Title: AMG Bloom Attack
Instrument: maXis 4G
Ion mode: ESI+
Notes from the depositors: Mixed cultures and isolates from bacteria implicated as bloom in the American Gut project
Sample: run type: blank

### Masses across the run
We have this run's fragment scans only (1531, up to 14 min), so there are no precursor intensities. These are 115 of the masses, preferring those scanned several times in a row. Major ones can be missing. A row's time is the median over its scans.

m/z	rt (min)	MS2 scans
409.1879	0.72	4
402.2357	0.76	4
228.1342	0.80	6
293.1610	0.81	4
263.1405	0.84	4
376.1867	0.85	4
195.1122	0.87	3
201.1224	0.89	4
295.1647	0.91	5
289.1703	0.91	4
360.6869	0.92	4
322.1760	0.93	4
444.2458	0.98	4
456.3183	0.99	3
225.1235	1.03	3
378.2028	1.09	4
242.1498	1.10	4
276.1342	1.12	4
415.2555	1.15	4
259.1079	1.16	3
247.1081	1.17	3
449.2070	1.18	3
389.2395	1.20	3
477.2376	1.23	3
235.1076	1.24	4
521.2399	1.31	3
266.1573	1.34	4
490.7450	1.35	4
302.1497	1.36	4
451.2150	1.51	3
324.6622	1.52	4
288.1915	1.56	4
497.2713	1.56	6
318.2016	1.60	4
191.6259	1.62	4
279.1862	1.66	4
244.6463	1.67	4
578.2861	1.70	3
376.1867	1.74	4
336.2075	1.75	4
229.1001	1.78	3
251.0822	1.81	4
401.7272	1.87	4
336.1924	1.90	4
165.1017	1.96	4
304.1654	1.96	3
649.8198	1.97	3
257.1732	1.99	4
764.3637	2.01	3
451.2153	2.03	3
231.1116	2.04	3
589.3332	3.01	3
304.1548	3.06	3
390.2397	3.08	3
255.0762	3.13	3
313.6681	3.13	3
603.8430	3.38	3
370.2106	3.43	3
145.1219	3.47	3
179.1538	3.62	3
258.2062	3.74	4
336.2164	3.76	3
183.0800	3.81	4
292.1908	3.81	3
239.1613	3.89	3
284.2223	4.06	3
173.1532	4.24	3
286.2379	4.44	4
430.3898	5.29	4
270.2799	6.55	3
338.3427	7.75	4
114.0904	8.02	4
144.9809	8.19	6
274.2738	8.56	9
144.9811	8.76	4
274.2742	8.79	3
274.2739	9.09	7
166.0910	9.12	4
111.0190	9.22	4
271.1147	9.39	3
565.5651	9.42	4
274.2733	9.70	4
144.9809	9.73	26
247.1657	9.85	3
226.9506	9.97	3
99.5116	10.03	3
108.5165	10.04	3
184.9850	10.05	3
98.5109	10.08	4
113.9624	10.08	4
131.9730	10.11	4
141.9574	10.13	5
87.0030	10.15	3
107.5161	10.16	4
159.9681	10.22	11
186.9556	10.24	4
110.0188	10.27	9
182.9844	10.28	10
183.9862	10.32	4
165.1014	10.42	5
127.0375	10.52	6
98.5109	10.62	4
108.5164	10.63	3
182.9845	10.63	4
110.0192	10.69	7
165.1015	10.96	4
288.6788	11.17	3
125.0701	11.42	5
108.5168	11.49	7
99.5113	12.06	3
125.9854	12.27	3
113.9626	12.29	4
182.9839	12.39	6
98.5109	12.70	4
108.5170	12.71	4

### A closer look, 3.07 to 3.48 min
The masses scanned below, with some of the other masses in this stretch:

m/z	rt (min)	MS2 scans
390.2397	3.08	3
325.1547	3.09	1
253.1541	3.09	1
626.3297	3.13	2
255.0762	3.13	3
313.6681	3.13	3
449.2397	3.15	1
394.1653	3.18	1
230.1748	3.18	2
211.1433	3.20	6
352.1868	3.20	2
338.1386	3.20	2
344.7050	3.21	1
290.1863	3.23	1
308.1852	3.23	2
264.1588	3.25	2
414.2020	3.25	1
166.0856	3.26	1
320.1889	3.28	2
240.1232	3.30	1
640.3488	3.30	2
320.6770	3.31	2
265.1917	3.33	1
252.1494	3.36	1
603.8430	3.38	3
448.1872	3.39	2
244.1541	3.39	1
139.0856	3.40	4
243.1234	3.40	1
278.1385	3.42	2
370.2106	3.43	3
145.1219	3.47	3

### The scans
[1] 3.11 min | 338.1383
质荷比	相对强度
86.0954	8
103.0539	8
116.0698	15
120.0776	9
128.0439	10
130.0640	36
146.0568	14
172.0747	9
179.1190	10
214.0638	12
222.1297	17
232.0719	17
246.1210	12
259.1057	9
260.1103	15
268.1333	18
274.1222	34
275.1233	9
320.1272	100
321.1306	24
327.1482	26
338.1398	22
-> Neutral losses: H2O to 320.1272, CH2O2 + H2O to 274.1222. Best ion formula, uncertain: C20H20NO4+. Confidence 0.86.

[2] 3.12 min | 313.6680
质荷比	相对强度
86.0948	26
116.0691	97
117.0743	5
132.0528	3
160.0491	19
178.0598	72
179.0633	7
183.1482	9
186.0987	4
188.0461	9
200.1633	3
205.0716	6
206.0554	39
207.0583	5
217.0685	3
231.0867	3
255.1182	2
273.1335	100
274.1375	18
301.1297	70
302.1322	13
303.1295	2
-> Low-mass fragments fit 86.0948 C5H12N+. Possible markers: 86.0948 (leucine or isoleucine immonium).

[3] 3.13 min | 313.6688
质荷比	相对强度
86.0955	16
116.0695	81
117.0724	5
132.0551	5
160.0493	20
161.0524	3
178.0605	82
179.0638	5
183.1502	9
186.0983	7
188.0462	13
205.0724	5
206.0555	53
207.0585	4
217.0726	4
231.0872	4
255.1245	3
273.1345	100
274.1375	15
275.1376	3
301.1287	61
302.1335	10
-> Low-mass fragments fit 86.0955 C5H12N+. Possible markers: 86.0955 (leucine or isoleucine immonium).

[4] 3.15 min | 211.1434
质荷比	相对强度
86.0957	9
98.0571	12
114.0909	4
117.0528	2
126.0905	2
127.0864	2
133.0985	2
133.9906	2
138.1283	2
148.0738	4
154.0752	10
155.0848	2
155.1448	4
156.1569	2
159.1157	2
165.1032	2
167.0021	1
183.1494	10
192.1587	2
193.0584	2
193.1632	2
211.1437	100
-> Fragments: 183.1494 C10H19N2O+, 86.0957 C5H12N+. Best ion formula, uncertain: C11H19N2O2+.

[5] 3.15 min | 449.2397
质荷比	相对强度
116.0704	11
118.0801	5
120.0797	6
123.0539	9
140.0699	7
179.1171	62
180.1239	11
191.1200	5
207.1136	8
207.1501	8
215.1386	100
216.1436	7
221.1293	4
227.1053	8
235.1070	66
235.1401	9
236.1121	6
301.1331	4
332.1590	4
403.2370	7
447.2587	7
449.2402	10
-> Likely formula C22H32N4O6 ([M+H]+, ion C22H33N4O6+). Confidence 0.78.

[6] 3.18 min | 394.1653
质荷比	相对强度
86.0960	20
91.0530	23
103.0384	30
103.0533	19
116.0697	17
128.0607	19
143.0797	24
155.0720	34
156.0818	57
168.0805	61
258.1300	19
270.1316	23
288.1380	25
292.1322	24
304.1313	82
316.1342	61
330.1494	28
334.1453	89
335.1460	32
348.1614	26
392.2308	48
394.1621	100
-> Neutral losses: CH2O2 + H2O to 330.1494. Fragments: 304.1313 C20H18NO2+, 292.1322 C19H18NO2+, 288.1380 C20H18NO+, 168.0805 C12H10N+, 103.0384 C4H7O3+, 91.0530 C7H7+. Best ion formula, uncertain: C23H24NO5+.

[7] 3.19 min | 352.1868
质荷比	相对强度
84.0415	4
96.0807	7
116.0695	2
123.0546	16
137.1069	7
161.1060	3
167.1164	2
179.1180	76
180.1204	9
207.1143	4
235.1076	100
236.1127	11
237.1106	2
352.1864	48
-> Low-mass fragments fit 137.1069 C8H13N2+, 96.0807 C6H10N+.

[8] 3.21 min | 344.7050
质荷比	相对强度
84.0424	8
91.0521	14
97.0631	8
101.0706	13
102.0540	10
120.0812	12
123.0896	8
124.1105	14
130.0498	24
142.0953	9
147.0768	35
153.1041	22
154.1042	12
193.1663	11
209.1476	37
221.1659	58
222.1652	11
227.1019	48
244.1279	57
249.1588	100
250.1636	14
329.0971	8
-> Low-mass fragments fit 130.0498 C5H8NO3+, 120.0812 C8H10N+, 102.0540 C4H8NO2+, 101.0706 C4H9N2O+.

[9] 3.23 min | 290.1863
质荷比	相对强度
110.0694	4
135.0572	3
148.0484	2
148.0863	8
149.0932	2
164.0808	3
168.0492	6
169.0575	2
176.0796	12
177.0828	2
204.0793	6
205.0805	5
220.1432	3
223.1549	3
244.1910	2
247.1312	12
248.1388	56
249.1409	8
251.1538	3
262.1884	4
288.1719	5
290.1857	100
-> Neutral losses: C3H6 to 248.1388. Assigned ions: 262.1884 C15H24N3O+, 248.1388 C13H18N3O2+, 176.0796 C9H10N3O+, 148.0863 C8H10N3+. Likely formula C16H23N3O2 ([M+H]+, ion C16H24N3O2+). Confidence 0.71.

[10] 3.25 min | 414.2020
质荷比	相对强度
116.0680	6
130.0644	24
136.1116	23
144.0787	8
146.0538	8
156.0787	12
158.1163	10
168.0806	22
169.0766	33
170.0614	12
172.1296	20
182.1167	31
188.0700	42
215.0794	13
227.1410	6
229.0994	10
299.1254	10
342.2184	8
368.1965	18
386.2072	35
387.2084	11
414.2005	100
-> Neutral losses: CO to 386.2072, CH2O2 to 368.1965. Likely formula C22H27N3O5 ([M+H]+, ion C22H28N3O5+). Confidence 0.76.

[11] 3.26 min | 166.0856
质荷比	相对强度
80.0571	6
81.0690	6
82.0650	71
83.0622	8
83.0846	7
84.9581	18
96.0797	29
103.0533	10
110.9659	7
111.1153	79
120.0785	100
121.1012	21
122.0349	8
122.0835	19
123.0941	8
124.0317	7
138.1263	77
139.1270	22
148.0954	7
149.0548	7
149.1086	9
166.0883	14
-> Neutral losses: CH2O2 to 120.0785. Fragments: 103.0533 C8H7+, 96.0797 C6H10N+, 83.0846 C6H11+, 82.0650 C5H8N+. Composition C9H12NO2+; not identified further. May be an in-source fragment.

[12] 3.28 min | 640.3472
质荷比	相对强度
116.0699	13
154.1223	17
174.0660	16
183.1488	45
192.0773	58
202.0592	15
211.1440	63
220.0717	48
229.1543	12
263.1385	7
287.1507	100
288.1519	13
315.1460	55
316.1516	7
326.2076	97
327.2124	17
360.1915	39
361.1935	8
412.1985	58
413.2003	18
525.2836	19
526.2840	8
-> Fragments: 211.1440 C11H19N2O2+, 183.1488 C10H19N2O+. Likely formula C32H45N7O7 ([M+H]+, ion C32H46N7O7+). Confidence 0.80. Class: Carboxylic acids and derivatives.

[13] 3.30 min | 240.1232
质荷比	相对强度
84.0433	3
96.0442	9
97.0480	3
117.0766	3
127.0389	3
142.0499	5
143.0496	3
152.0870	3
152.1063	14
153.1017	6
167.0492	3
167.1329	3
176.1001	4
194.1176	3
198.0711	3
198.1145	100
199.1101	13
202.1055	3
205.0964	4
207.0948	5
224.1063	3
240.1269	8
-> Fragment formulas: 152.1063 C9H14NO+, 142.0499 C6H8NO3+, 96.0442 C5H6NO+. Likely formula C12H17NO4 ([M+H]+, ion C12H18NO4+). Much of the strong signal is not assigned to this ion.

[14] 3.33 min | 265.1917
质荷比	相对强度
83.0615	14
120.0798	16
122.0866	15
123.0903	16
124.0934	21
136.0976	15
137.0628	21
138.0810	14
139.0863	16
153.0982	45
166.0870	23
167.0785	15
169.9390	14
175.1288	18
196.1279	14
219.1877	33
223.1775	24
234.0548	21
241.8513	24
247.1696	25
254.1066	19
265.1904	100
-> Low-mass fragments fit 139.0863 C7H11N2O+, 123.0903 C7H11N2+, 120.0798 C8H10N+. Possible markers: 120.0798 (phenylalanine immonium).

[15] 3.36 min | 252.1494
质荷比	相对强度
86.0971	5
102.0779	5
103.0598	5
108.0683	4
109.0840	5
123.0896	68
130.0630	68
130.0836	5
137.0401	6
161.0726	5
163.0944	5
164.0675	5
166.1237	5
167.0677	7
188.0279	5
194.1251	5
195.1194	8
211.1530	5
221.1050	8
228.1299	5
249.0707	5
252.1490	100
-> Composition C16H18N3+; not identified further. This scan alone may not settle the call. Much of the strong signal is not assigned to this ion.

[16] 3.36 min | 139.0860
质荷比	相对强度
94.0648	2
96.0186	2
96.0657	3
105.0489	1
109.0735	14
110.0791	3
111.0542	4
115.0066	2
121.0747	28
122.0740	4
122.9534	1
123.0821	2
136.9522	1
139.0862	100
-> Neutral losses: H2O to 121.0747, C2H4 to 111.0542. Likely formula C7H10N2O ([M+H]+, ion C7H11N2O+). This scan alone may not settle the call. Confidence 0.86.
Ranked candidates for C7H10N2O [M+H]+: 2-(2-methylidene-1H-pyrazin-3-yl)ethanol, C=C1NC=CN=C1CCO 13%; 2-(6-methylpyrazin-2-yl)ethanol, Cc1cncc(CCO)n1 9%; (3-amino-5-methyl-4-pyridinyl)methanol, Cc1cncc(N)c1CO 5%; none of these 73%

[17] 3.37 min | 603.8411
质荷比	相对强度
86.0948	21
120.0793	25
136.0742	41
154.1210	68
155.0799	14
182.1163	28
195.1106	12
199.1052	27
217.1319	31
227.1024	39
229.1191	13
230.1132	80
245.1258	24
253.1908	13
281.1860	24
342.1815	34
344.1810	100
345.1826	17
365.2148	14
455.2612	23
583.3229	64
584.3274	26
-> Low-mass fragments fit 86.0948 C5H12N+. Possible markers: 86.0948 (leucine or isoleucine immonium).

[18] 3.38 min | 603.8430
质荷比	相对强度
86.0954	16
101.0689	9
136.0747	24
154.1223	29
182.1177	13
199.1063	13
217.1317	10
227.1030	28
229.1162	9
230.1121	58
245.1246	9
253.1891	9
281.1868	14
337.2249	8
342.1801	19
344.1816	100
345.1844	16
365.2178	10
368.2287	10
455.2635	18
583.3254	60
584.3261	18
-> Low-mass fragments fit 154.1223 C9H16NO+, 86.0954 C5H12N+. Possible markers: 86.0954 (leucine or isoleucine immonium).

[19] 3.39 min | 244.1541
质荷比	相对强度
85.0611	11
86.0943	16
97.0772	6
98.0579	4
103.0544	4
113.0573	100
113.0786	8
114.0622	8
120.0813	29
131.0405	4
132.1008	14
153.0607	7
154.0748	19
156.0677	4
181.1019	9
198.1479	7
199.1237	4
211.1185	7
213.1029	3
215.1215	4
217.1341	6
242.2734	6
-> Composition C12H22NO4+; not identified further. This scan alone may not settle the call. Much of the strong signal is not assigned to this ion.

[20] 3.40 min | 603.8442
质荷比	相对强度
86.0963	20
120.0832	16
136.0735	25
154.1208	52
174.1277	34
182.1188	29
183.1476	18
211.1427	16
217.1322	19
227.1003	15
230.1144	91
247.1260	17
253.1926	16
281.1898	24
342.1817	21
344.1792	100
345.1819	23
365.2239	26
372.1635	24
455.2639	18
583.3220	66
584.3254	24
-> Low-mass fragments fit 174.1277 C12H16N+, 86.0963 C5H12N+. Possible markers: 86.0963 (leucine or isoleucine immonium).

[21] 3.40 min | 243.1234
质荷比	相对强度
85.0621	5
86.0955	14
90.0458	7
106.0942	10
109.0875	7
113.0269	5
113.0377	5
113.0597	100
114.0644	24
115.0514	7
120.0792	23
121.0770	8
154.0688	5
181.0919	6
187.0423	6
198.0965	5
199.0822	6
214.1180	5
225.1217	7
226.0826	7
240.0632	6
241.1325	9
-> Low-mass fragments fit 113.0597 C6H9O2+, 86.0955 C5H12N+.

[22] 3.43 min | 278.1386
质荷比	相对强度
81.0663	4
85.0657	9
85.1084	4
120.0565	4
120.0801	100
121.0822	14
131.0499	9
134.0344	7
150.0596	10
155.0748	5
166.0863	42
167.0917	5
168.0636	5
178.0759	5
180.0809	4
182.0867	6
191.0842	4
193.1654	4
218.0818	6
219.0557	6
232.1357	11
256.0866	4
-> Likely formula C15H19NO4 ([M+H]+, ion C15H20NO4+). This scan alone may not settle the call. Confidence 0.89.

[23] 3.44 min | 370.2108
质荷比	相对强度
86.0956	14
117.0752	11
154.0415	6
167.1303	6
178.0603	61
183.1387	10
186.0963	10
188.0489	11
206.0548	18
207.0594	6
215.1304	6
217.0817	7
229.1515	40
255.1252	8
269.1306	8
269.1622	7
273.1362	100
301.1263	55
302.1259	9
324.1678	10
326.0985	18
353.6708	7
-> Neutral losses: C2H6O to 324.1678. Low-mass fragments fit 86.0956 C5H12N+.

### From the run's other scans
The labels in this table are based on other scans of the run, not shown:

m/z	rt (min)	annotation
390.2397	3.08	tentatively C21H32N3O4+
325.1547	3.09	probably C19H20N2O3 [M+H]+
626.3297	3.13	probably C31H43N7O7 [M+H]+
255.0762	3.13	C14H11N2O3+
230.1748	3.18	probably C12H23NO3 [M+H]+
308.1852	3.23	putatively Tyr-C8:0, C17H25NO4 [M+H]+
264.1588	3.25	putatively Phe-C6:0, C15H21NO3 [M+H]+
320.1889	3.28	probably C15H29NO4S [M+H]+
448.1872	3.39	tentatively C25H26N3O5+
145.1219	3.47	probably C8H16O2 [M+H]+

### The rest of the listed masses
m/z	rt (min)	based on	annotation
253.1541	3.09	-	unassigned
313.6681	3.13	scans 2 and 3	unassigned
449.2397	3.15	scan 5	probably C22H32N4O6 [M+H]+
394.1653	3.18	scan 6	tentatively C23H24NO5+
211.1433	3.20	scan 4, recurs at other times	tentatively C11H19N2O2+ (perhaps background, or a peak's tail)
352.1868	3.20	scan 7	unassigned
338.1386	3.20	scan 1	tentatively C20H20NO4+
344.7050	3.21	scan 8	unassigned
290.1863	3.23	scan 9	probably C16H23N3O2 [M+H]+
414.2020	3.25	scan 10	probably C22H27N3O5 [M+H]+
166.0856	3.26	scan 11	probably C9H12NO2+
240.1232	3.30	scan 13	probably C12H17NO4 [M+H]+ (the spectrum may be mixed)
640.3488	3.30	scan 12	probably C32H45N7O7 [M+H]+
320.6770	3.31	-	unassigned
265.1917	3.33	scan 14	unassigned
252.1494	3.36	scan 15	probably C16H18N3+ (the spectrum may be mixed)
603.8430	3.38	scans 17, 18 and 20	unassigned
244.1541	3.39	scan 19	probably C12H22NO4+ (the spectrum may be mixed)
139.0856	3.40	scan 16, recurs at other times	probably C7H10N2O [M+H]+ (perhaps background, or a peak's tail)
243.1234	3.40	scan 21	unassigned
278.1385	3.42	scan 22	probably C15H19NO4 [M+H]+
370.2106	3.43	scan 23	unassigned